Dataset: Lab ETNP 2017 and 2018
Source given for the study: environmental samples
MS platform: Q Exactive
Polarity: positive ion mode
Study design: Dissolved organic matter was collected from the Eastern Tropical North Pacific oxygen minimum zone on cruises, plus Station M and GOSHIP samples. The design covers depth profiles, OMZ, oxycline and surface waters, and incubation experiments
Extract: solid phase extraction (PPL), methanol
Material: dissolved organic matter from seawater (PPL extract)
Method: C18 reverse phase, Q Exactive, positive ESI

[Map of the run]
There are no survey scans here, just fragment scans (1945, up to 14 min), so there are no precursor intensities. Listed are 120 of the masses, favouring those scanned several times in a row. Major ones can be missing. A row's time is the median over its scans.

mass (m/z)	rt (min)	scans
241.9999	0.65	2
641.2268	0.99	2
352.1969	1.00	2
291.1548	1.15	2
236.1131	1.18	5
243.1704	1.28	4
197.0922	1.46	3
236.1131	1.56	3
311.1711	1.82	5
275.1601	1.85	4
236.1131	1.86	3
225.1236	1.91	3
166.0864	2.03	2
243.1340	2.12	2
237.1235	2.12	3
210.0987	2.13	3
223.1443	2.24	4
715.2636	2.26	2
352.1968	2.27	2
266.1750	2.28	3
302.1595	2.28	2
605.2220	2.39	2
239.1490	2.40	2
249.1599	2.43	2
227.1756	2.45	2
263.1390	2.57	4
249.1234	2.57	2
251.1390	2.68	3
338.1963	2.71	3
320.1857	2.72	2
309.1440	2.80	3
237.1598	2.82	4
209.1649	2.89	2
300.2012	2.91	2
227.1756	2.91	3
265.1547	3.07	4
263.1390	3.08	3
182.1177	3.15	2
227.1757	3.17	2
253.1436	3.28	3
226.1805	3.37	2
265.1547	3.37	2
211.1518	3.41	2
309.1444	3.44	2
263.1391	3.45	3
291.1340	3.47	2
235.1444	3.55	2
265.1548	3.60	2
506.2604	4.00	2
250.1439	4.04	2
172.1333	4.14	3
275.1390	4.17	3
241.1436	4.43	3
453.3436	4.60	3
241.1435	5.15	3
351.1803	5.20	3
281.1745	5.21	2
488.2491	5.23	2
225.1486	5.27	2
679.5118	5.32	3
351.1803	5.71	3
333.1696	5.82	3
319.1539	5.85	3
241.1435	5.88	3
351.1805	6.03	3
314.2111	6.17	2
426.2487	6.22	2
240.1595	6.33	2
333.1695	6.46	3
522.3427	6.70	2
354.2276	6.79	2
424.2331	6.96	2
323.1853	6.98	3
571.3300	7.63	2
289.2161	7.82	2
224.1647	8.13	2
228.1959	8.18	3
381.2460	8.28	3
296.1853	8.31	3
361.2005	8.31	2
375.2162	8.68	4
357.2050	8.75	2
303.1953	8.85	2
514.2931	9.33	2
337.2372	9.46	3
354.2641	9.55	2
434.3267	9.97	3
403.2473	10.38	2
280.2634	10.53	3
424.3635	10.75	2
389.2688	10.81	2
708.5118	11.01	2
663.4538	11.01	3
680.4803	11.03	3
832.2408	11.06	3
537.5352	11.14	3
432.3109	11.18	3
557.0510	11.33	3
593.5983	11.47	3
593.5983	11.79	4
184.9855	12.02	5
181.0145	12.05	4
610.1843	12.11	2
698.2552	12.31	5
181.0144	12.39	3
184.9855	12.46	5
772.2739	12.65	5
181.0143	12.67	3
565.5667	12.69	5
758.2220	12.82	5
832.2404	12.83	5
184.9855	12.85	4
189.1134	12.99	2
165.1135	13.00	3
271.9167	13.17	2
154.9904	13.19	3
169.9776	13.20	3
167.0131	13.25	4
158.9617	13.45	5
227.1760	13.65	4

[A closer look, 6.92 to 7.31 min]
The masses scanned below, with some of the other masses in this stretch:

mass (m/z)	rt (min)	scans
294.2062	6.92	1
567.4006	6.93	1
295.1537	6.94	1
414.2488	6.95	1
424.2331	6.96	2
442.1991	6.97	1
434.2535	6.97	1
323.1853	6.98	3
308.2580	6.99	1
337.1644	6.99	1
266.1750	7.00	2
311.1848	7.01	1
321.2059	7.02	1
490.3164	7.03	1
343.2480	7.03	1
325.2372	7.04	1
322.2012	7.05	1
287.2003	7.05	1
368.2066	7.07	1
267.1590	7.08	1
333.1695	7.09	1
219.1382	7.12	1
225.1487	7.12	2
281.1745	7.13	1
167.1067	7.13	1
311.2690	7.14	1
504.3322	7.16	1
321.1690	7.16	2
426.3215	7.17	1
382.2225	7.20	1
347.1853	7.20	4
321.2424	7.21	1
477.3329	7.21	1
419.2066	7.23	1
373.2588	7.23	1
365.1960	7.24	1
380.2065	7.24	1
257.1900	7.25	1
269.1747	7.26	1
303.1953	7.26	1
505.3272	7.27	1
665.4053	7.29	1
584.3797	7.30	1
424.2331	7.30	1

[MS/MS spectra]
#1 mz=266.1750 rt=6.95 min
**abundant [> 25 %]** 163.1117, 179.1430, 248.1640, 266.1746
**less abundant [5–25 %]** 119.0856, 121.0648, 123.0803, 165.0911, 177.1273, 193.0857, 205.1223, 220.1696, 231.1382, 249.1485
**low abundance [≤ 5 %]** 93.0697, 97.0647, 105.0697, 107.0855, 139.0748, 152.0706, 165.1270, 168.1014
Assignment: Composition C15H24NO3+; not identified further.
Peaks: 93.0697: C7H9+ | 97.0647: C6H9O+ | 105.0697: C8H9+ | 107.0855: C8H11+ | 119.0856: C9H11+ | 121.0648: C8H9O+ | 123.0803: C8H11O+ | 139.0748: C8H11O2+ | 152.0706: C8H10NO2+ | 163.1117: C11H15O+ | 165.0911: C10H13O2+ | 165.1270: C11H17O+ | 168.1014: C9H14NO2+ loss of C6H10O | 177.1273: C12H17O+ loss of C3H7NO2 | 179.1430: C12H19O+ loss of C3H5NO2 | 193.0857: C11H13O3+ loss of C4H11N | 205.1223: C13H17O2+ loss of C2H7NO | 220.1696: C14H22NO+ loss of CH2O2 | 231.1382: C15H19O2+ loss of H2O + NH3 | 248.1640: C15H22NO2+ loss of H2O | 249.1485: C15H21O3+ loss of NH3 | 266.1746: precursor

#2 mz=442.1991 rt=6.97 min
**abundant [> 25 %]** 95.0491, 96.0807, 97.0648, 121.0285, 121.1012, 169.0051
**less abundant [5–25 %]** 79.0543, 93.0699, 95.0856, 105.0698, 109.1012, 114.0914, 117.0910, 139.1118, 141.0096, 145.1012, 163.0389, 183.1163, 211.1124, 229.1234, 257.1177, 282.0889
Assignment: Ion formula probably C22H33ClNO6+.
Peaks: 79.0543: C6H7+ | 93.0699: C7H9+ | 95.0491: C6H7O+ | 95.0856: C7H11+ | 96.0807: C6H10N+ | 97.0648: C6H9O+ | 105.0698: C8H9+ | 109.1012: C8H13+ | 114.0914: C6H12NO+ | 117.0910: C6H13O2+ | 121.0285: C7H5O2+ | 139.1118: C9H15O+ | 141.0096: C7H6ClO+ | 163.0389: C9H7O3+ | 169.0051: C8H6ClO2+ | 183.1163: C14H15+ | 211.1124: C15H15O+ | 257.1177: C13H20ClNO2+• | 282.0889: C14H17ClNO3+

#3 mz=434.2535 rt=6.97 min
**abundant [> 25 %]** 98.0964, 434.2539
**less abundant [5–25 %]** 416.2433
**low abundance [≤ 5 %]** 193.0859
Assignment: Likely formula C24H35NO6 ([M+H]+, ion C24H36NO6+).
Peaks: 98.0964: C6H12N+ | 193.0859: C11H13O3+ | 416.2433: C24H34NO5+ loss of H2O | 434.2539: precursor
Candidates for C24H35NO6 [M+H]+, with the chance of each: CC1=CC2OC(=O)C(CN3CCCCC3)C2C(OC(=O)C(C)C)CC(C)(O)C=CC1=O: 11% | something else: 89%

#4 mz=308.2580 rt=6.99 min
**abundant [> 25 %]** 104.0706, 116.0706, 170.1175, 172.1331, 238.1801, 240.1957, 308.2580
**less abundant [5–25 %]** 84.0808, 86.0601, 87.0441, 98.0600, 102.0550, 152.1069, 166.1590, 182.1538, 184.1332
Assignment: Composition C19H34NO2+; not identified further.
Peaks: 84.0808: C5H10N+ | 86.0601: C4H8NO+ | 87.0441: C4H7O2+ | 98.0600: C5H8NO+ | 102.0550: C4H8NO2+ | 104.0706: C4H10NO2+ | 116.0706: C5H10NO2+ | 152.1069: C9H14NO+ | 166.1590: C11H20N+ | 170.1175: C9H16NO2+ | 172.1331: C9H18NO2+ | 182.1538: C11H20NO+ | 184.1332: C10H18NO2+ | 238.1801: C14H24NO2+ loss of C5H10 | 240.1957: C14H26NO2+ loss of C5H8 | 308.2580: precursor

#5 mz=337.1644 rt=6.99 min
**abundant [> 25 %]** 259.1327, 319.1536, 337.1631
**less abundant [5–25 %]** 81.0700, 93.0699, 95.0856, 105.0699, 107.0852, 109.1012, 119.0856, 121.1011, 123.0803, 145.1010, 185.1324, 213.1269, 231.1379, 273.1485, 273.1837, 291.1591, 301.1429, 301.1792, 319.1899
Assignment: Likely formula C18H24O6 ([M+H]+, ion C18H25O6+).
Peaks: 81.0700: C6H9+ | 93.0699: C7H9+ | 95.0856: C7H11+ | 105.0699: C8H9+ | 107.0852: C8H11+ | 109.1012: C8H13+ | 119.0856: C9H11+ | 123.0803: C8H11O+ | 185.1324: C14H17+ | 213.1269: C15H17O+ | 231.1379: C15H19O2+ | 259.1327: C16H19O3+ loss of C2H6O3 | 273.1485: C17H21O3+ loss of CH2O2 + H2O | 291.1591: C17H23O4+ loss of CH2O2 | 301.1429: C18H21O4+ loss of 2 H2O | 319.1536: C18H23O5+ loss of H2O | 337.1631: precursor

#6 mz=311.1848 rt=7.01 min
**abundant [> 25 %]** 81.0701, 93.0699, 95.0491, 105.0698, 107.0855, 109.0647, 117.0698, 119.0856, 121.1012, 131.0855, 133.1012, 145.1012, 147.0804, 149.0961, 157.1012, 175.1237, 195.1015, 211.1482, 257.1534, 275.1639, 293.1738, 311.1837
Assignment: Ion formula probably C17H27O5+.
Peaks: 81.0701: C6H9+ | 93.0699: C7H9+ | 95.0491: C6H7O+ | 105.0698: C8H9+ | 107.0855: C8H11+ | 109.0647: C7H9O+ | 117.0698: C9H9+ | 119.0856: C9H11+ | 131.0855: C10H11+ | 147.0804: C10H11O+ | 149.0961: C10H13O+ | 157.1012: C12H13+ | 195.1015: C11H15O3+ | 211.1482: C16H19+ | 257.1534: C17H21O2+ loss of 3 H2O | 275.1639: C17H23O3+ loss of 2 H2O | 293.1738: C17H25O4+ loss of H2O | 311.1837: precursor

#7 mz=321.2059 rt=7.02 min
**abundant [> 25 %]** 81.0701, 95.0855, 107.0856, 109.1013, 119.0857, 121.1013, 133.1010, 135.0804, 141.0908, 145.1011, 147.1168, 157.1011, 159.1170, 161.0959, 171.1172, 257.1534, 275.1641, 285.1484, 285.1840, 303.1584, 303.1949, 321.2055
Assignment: Composition C19H29O4+; not identified further.
Peaks: 81.0701: C6H9+ | 95.0855: C7H11+ | 107.0856: C8H11+ | 109.1013: C8H13+ | 119.0857: C9H11+ | 135.0804: C9H11O+ | 141.0908: C8H13O2+ | 147.1168: C11H15+ | 157.1011: C12H13+ | 161.0959: C11H13O+ | 171.1172: C13H15+ | 257.1534: C17H21O2+ | 275.1641: C17H23O3+ loss of C2H6O | 285.1840: C19H25O2+ loss of 2 H2O | 303.1949: C19H27O3+ loss of H2O | 321.2055: precursor

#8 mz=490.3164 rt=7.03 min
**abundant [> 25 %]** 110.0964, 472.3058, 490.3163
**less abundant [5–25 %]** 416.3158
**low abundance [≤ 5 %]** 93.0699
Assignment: Composition C28H44NO6+; not identified further.
Peaks: 93.0699: C7H9+ | 110.0964: C7H12N+ | 416.3158: C26H42NO3+ loss of C2H2O3 | 472.3058: C28H42NO5+ loss of H2O | 490.3163: precursor

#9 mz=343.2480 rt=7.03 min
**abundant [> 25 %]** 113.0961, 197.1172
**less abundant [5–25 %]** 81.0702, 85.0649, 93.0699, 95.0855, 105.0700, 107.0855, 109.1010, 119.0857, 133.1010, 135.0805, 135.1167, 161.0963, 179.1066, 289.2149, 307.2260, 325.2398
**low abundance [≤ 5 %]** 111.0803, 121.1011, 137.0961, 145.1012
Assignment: Likely formula C19H34O5 ([M+H]+, ion C19H35O5+).
Peaks: 81.0702: C6H9+ | 85.0649: C5H9O+ | 93.0699: C7H9+ | 95.0855: C7H11+ | 105.0700: C8H9+ | 107.0855: C8H11+ | 109.1010: C8H13+ | 111.0803: C7H11O+ | 113.0961: C7H13O+ | 119.0857: C9H11+ | 135.0805: C9H11O+ | 135.1167: C10H15+ | 137.0961: C9H13O+ | 161.0963: C11H13O+ | 179.1066: C11H15O2+ | 197.1172: C11H17O3+ | 307.2260: C19H31O3+ loss of 2 H2O

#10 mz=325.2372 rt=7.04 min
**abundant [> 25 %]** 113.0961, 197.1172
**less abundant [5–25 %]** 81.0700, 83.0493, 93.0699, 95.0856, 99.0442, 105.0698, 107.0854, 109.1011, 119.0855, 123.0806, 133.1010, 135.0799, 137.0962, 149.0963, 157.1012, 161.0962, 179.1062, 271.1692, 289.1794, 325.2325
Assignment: Appears at about the same time as scan 9, and the two masses fit one molecule, C19H34O5, as [M+H]+ there and [M+H-H2O]+ here. The ion is then C19H33O4+.
Peaks: 81.0700: C6H9+ | 83.0493: C5H7O+ | 93.0699: C7H9+ | 95.0856: C7H11+ | 99.0442: C5H7O2+ | 105.0698: C8H9+ | 107.0854: C8H11+ | 109.1011: C8H13+ | 113.0961: C7H13O+ | 119.0855: C9H11+ | 123.0806: C8H11O+ | 135.0799: C9H11O+ | 137.0962: C9H13O+ | 149.0963: C10H13O+ | 157.1012: C12H13+ | 161.0962: C11H13O+ | 179.1062: C11H15O2+ | 197.1172: C11H17O3+

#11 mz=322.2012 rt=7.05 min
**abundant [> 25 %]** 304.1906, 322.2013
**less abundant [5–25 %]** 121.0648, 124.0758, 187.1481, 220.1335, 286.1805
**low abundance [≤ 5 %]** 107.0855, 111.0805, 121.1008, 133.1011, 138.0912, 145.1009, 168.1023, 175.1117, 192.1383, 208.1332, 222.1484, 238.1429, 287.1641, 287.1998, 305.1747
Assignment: Composition C18H28NO4+; not identified further.
Peaks: 107.0855: C8H11+ | 111.0805: C7H11O+ | 121.0648: C8H9O+ | 124.0758: C7H10NO+ | 138.0912: C8H12NO+ | 168.1023: C9H14NO2+ | 175.1117: C12H15O+ | 187.1481: C14H19+ | 192.1383: C12H18NO+ | 208.1332: C12H18NO2+ | 220.1335: C13H18NO2+ | 222.1484: C13H20NO2+ | 238.1429: C13H20NO3+ loss of C5H8O | 286.1805: C18H24NO2+ loss of 2 H2O | 287.1641: C18H23O3+ loss of H2O + NH3 | 304.1906: C18H26NO3+ loss of H2O | 305.1747: C18H25O4+ loss of NH3 | 322.2013: precursor

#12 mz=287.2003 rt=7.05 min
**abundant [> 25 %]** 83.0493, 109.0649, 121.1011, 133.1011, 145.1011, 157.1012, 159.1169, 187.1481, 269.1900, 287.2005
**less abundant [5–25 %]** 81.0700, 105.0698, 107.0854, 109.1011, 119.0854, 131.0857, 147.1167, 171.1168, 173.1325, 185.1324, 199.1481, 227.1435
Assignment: Composition C19H27O2+; not identified further.
Peaks: 81.0700: C6H9+ | 83.0493: C5H7O+ | 105.0698: C8H9+ | 107.0854: C8H11+ | 109.0649: C7H9O+ | 109.1011: C8H13+ | 119.0854: C9H11+ | 131.0857: C10H11+ | 147.1167: C11H15+ | 157.1012: C12H13+ | 171.1168: C13H15+ | 173.1325: C13H17+ | 185.1324: C14H17+ | 187.1481: C14H19+ | 199.1481: C15H19+ loss of C4H8O2 | 227.1435: C16H19O+ loss of C3H8O | 269.1900: C19H25O+ loss of H2O | 287.2005: precursor

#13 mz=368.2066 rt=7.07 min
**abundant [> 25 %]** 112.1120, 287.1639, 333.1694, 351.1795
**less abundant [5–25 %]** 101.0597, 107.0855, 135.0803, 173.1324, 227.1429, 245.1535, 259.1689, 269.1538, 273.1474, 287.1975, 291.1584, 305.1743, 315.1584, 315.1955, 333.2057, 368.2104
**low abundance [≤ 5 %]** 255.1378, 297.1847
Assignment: Composition C19H30NO6+; not identified further.
Peaks: 101.0597: C5H9O2+ | 107.0855: C8H11+ | 135.0803: C9H11O+ | 173.1324: C13H17+ | 227.1429: C16H19O+ | 245.1535: C16H21O2+ | 255.1378: C17H19O2+ | 259.1689: C17H23O2+ | 269.1538: C18H21O2+ | 273.1474: C17H21O3+ | 287.1639: C18H23O3+ | 291.1584: C17H23O4+ loss of C2H7NO2 | 305.1743: C18H25O4+ loss of CH5NO2 | 315.1584: C19H23O4+ loss of 2 H2O + NH3 | 333.1694: C19H25O5+ loss of H2O + NH3 | 351.1795: C19H27O6+ loss of NH3 | 368.2104: precursor

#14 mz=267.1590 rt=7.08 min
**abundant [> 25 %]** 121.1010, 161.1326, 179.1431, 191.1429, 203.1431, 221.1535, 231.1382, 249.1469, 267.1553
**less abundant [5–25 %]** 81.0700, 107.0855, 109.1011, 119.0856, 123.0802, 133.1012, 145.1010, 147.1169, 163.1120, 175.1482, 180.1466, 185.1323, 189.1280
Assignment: Losses from the precursor: 2 H2O to 231.1382, CH2O2 to 221.1535, CH2O2 + H2O to 203.1431. Fragments with one fitting formula: 163.1120 C11H15O+, 161.1326 C12H17+, 147.1169 C11H15+, 123.0802 C8H11O+, 119.0856 C9H11+, 109.1011 C8H13+, 107.0855 C8H11+, 81.0700 C6H9+.

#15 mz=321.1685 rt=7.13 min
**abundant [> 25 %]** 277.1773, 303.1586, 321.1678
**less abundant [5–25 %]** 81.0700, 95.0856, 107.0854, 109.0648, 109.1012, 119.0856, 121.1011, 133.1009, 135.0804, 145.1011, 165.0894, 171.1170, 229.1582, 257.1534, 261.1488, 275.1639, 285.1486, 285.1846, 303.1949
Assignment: Likely formula C18H24O5 ([M+H]+, ion C18H25O5+).
Peaks: 81.0700: C6H9+ | 95.0856: C7H11+ | 107.0854: C8H11+ | 109.0648: C7H9O+ | 109.1012: C8H13+ | 119.0856: C9H11+ | 135.0804: C9H11O+ | 171.1170: C13H15+ | 229.1582: C16H21O+ loss of C2H4O4 | 257.1534: C17H21O2+ loss of CH2O2 + H2O | 261.1488: C16H21O3+ loss of C2H4O2 | 275.1639: C17H23O3+ loss of CH2O2 | 285.1486: C18H21O3+ loss of 2 H2O | 303.1586: C18H23O4+ loss of H2O | 321.1678: precursor

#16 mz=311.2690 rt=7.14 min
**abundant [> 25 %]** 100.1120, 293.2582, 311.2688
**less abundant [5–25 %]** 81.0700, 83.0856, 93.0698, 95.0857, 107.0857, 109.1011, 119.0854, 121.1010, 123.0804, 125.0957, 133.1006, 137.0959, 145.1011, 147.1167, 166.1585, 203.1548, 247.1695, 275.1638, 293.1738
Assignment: Composition C18H35N2O2+; not identified further.
Peaks: 81.0700: C6H9+ | 83.0856: C6H11+ | 93.0698: C7H9+ | 95.0857: C7H11+ | 100.1120: C6H14N+ | 107.0857: C8H11+ | 109.1011: C8H13+ | 119.0854: C9H11+ | 123.0804: C8H11O+ | 125.0957: C8H13O+ | 137.0959: C9H13O+ | 147.1167: C11H15+ | 166.1585: C11H20N+ | 293.2582: C18H33N2O+ loss of H2O | 311.2688: precursor

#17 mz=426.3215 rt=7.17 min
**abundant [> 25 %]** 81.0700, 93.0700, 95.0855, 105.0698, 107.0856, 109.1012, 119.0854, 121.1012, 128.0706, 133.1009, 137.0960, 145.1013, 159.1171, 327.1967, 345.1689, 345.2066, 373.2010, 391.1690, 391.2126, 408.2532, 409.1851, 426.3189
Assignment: Ion formula probably C24H44NO5+.
Peaks: 81.0700: C6H9+ | 93.0700: C7H9+ | 95.0855: C7H11+ | 105.0698: C8H9+ | 107.0856: C8H11+ | 109.1012: C8H13+ | 119.0854: C9H11+ | 128.0706: C6H10NO2+ | 137.0960: C9H13O+ | 426.3189: precursor

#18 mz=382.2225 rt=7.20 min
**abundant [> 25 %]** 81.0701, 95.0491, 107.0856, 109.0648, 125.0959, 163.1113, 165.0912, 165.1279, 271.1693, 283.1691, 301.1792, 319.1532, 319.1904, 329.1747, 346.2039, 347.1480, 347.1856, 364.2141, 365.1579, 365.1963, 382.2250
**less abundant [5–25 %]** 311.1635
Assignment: Composition C20H32NO6+; not identified further.
Peaks: 81.0701: C6H9+ | 95.0491: C6H7O+ | 107.0856: C8H11+ | 109.0648: C7H9O+ | 125.0959: C8H13O+ | 163.1113: C11H15O+ | 165.0912: C10H13O2+ | 165.1279: C11H17O+ | 271.1693: C18H23O2+ | 283.1691: C19H23O2+ | 301.1792: C19H25O3+ | 311.1635: C20H23O3+ | 319.1532: C18H23O5+ | 319.1904: C19H27O4+ loss of CH5NO2 | 329.1747: C20H25O4+ loss of 2 H2O + NH3 | 347.1856: C20H27O5+ loss of H2O + NH3 | 365.1963: C20H29O6+ loss of NH3 | 382.2250: precursor

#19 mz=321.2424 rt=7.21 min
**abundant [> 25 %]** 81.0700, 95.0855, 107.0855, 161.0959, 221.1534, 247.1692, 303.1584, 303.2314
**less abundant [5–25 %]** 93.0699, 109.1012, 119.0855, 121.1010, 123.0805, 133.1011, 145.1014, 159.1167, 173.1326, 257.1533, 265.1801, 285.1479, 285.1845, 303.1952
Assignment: Likely formula C20H32O3 ([M+H]+, ion C20H33O3+).
Peaks: 81.0700: C6H9+ | 93.0699: C7H9+ | 95.0855: C7H11+ | 107.0855: C8H11+ | 109.1012: C8H13+ | 119.0855: C9H11+ | 123.0805: C8H11O+ | 161.0959: C11H13O+ | 173.1326: C13H17+ | 221.1534: C14H21O2+ | 247.1692: C16H23O2+ loss of C4H10O | 265.1801: C16H25O3+ loss of C4H8 | 303.2314: C20H31O2+ loss of H2O

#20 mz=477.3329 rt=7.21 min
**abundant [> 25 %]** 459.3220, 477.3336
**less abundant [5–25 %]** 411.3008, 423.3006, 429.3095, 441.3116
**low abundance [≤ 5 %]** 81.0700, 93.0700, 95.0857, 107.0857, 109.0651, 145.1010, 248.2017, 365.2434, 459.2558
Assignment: Composition C27H45N2O5+; not identified further.
Peaks: 81.0700: C6H9+ | 93.0700: C7H9+ | 95.0857: C7H11+ | 107.0857: C8H11+ | 109.0651: C7H9O+ | 248.2017: C16H26NO+ | 365.2434: C20H33N2O4+ | 411.3008: C26H39N2O2+ | 423.3006: C27H39N2O2+ loss of 3 H2O | 429.3095: C26H41N2O3+ loss of CH4O2 | 441.3116: C27H41N2O3+ loss of 2 H2O | 459.3220: C27H43N2O4+ loss of H2O | 477.3336: precursor

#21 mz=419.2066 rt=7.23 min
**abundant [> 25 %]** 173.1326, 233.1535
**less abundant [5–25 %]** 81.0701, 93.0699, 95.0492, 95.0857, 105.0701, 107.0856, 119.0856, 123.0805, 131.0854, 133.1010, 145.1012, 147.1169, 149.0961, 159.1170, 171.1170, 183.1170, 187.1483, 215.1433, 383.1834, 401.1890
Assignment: Likely formula C23H30O7 ([M+H]+, ion C23H31O7+).
Peaks: 81.0701: C6H9+ | 93.0699: C7H9+ | 95.0492: C6H7O+ | 95.0857: C7H11+ | 105.0701: C8H9+ | 107.0856: C8H11+ | 119.0856: C9H11+ | 123.0805: C8H11O+ | 131.0854: C10H11+ | 147.1169: C11H15+ | 149.0961: C10H13O+ | 171.1170: C13H15+ | 173.1326: C13H17+ | 183.1170: C14H15+ | 187.1483: C14H19+ | 215.1433: C15H19O+ | 233.1535: C15H21O2+

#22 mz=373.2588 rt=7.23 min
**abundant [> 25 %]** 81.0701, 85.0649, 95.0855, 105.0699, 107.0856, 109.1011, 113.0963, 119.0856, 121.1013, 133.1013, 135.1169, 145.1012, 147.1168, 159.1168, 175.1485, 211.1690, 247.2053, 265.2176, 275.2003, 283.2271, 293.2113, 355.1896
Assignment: Ion formula probably C20H37O6+.
Peaks: 81.0701: C6H9+ | 85.0649: C5H9O+ | 95.0855: C7H11+ | 105.0699: C8H9+ | 107.0856: C8H11+ | 109.1011: C8H13+ | 113.0963: C7H13O+ | 119.0856: C9H11+ | 135.1169: C10H15+ | 147.1168: C11H15+ | 175.1485: C13H19+ | 211.1690: C13H23O2+ | 247.2053: C17H27O+ | 275.2003: C18H27O2+ | 283.2271: C17H31O3+ loss of C3H6O3 | 293.2113: C18H29O3+

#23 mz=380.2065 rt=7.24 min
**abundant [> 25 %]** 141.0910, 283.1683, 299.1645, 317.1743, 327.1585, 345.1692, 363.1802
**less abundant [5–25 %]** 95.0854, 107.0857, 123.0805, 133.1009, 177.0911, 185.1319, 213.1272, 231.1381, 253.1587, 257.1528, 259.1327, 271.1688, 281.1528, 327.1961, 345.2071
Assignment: Likely formula C20H26O6 ([M+NH4]+, ion C20H30NO6+).
Peaks: 95.0854: C7H11+ | 107.0857: C8H11+ | 123.0805: C8H11O+ | 141.0910: C8H13O2+ | 177.0911: C11H13O2+ | 185.1319: C14H17+ | 213.1272: C15H17O+ | 231.1381: C15H19O2+ | 253.1587: C18H21O+ | 257.1528: C17H21O2+ | 259.1327: C16H19O3+ | 271.1688: C18H23O2+ | 281.1528: C19H21O2+ | 283.1683: C19H23O2+ | 299.1645: C19H23O3+ | 317.1743: C19H25O4+ loss of CH5NO2 | 327.1585: C20H23O4+ loss of 2 H2O + NH3 | 345.1692: C20H25O5+ loss of H2O + NH3 | 363.1802: C20H27O6+ loss of NH3

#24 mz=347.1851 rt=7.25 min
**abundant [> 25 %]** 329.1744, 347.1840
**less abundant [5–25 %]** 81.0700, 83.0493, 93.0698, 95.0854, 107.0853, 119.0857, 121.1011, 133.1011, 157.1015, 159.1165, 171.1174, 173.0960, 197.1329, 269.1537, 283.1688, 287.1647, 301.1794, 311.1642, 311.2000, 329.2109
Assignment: Composition C20H27O5+; not identified further.
Peaks: 81.0700: C6H9+ | 83.0493: C5H7O+ | 93.0698: C7H9+ | 95.0854: C7H11+ | 107.0853: C8H11+ | 119.0857: C9H11+ | 157.1015: C12H13+ | 171.1174: C13H15+ | 173.0960: C12H13O+ | 197.1329: C15H17+ | 269.1537: C18H21O2+ loss of C2H6O3 | 283.1688: C19H23O2+ loss of CH2O2 + H2O | 287.1647: C18H23O3+ loss of C2H4O2 | 301.1794: C19H25O3+ loss of CH2O2 | 311.1642: C20H23O3+ loss of 2 H2O | 329.1744: C20H25O4+ loss of H2O | 347.1840: precursor

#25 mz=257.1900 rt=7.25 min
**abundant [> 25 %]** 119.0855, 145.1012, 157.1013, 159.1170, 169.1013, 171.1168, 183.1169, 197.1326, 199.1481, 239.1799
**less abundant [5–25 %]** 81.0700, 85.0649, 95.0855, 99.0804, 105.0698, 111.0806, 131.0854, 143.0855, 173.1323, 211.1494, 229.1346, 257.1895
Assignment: Composition C18H25O+; not identified further. Class: Prenol lipids.
Peaks: 81.0700: C6H9+ | 85.0649: C5H9O+ | 95.0855: C7H11+ | 99.0804: C6H11O+ | 105.0698: C8H9+ | 111.0806: C7H11O+ | 119.0855: C9H11+ | 131.0854: C10H11+ | 143.0855: C11H11+ | 157.1013: C12H13+ | 169.1013: C13H13+ loss of C5H12O | 171.1168: C13H15+ loss of C5H10O | 173.1323: C13H17+ loss of C5H8O | 183.1169: C14H15+ loss of C4H10O | 197.1326: C15H17+ loss of C3H8O | 199.1481: C15H19+ loss of C3H6O | 239.1799: C18H23+ loss of H2O | 257.1895: precursor

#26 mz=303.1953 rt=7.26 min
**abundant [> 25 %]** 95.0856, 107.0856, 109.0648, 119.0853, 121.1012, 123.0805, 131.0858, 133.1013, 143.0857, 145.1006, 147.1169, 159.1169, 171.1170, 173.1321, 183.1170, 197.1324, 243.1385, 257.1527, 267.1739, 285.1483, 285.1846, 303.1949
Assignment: Composition C19H27O3+; not identified further.
Peaks: 95.0856: C7H11+ | 107.0856: C8H11+ | 109.0648: C7H9O+ | 119.0853: C9H11+ | 123.0805: C8H11O+ | 131.0858: C10H11+ | 143.0857: C11H11+ | 147.1169: C11H15+ | 171.1170: C13H15+ | 173.1321: C13H17+ | 183.1170: C14H15+ | 197.1324: C15H17+ | 243.1385: C16H19O2+ loss of C3H8O | 257.1527: C17H21O2+ loss of C2H6O | 267.1739: C19H23O+ loss of 2 H2O | 285.1846: C19H25O2+ loss of H2O | 303.1949: precursor

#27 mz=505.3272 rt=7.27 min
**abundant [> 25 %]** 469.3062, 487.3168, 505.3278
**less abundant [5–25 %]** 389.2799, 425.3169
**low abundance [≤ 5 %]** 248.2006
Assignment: Composition C28H45N2O6+; not identified further.
Peaks: 248.2006: C16H26NO+ | 389.2799: C23H37N2O3+ | 425.3169: C27H41N2O2+ loss of CH4O4 | 469.3062: C28H41N2O4+ loss of 2 H2O | 487.3168: C28H43N2O5+ loss of H2O | 505.3278: precursor

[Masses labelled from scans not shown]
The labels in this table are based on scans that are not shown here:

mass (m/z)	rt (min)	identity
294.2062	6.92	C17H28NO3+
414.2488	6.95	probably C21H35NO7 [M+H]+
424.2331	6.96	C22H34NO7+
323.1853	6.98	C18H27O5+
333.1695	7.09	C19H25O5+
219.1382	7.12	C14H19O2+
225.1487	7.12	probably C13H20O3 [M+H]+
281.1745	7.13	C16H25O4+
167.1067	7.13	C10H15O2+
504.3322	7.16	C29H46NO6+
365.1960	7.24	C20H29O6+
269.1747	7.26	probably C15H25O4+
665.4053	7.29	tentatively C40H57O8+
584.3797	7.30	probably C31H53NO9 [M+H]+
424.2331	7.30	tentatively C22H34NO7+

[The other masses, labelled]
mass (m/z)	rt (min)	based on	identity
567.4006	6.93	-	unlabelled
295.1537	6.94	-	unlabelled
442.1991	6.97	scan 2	tentatively C22H33ClNO6+
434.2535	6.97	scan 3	probably C24H35NO6 [M+H]+
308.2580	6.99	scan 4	C19H34NO2+
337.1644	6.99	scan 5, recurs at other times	probably C18H24O6 [M+H]+ (perhaps background, or a peak's tail)
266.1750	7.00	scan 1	C15H24NO3+
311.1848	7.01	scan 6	tentatively C17H27O5+
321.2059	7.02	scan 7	C19H29O4+
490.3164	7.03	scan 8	C28H44NO6+
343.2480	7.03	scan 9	probably C19H34O5 [M+H]+
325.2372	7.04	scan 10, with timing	probably [M+H-H2O]+ of the molecule that gives 343.2480 (C19H34O5)
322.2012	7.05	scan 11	C18H28NO4+
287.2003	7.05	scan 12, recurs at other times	C19H27O2+ (perhaps background, or a peak's tail)
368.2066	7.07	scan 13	C19H30NO6+
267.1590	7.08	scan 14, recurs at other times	unlabelled (perhaps background, or a peak's tail)
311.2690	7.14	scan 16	C18H35N2O2+
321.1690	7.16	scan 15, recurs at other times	probably C18H24O5 [M+H]+ (perhaps background, or a peak's tail)
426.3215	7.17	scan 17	tentatively C24H44NO5+
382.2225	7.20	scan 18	C20H32NO6+
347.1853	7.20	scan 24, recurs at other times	C20H27O5+ (perhaps background, or a peak's tail)
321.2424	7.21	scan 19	probably C20H32O3 [M+H]+
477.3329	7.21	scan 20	C27H45N2O5+
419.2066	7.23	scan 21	probably C23H30O7 [M+H]+
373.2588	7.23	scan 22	tentatively C20H37O6+
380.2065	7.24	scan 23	probably C20H26O6 [M+NH4]+
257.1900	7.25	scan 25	C18H25O+
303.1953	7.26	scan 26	C19H27O3+
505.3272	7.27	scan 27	C28H45N2O6+

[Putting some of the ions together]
- At 7.03 min, 2 masses probably come from one molecule, C19H34O5: 343.2480 [M+H]+ and 325.2372 [M+H-H2O]+.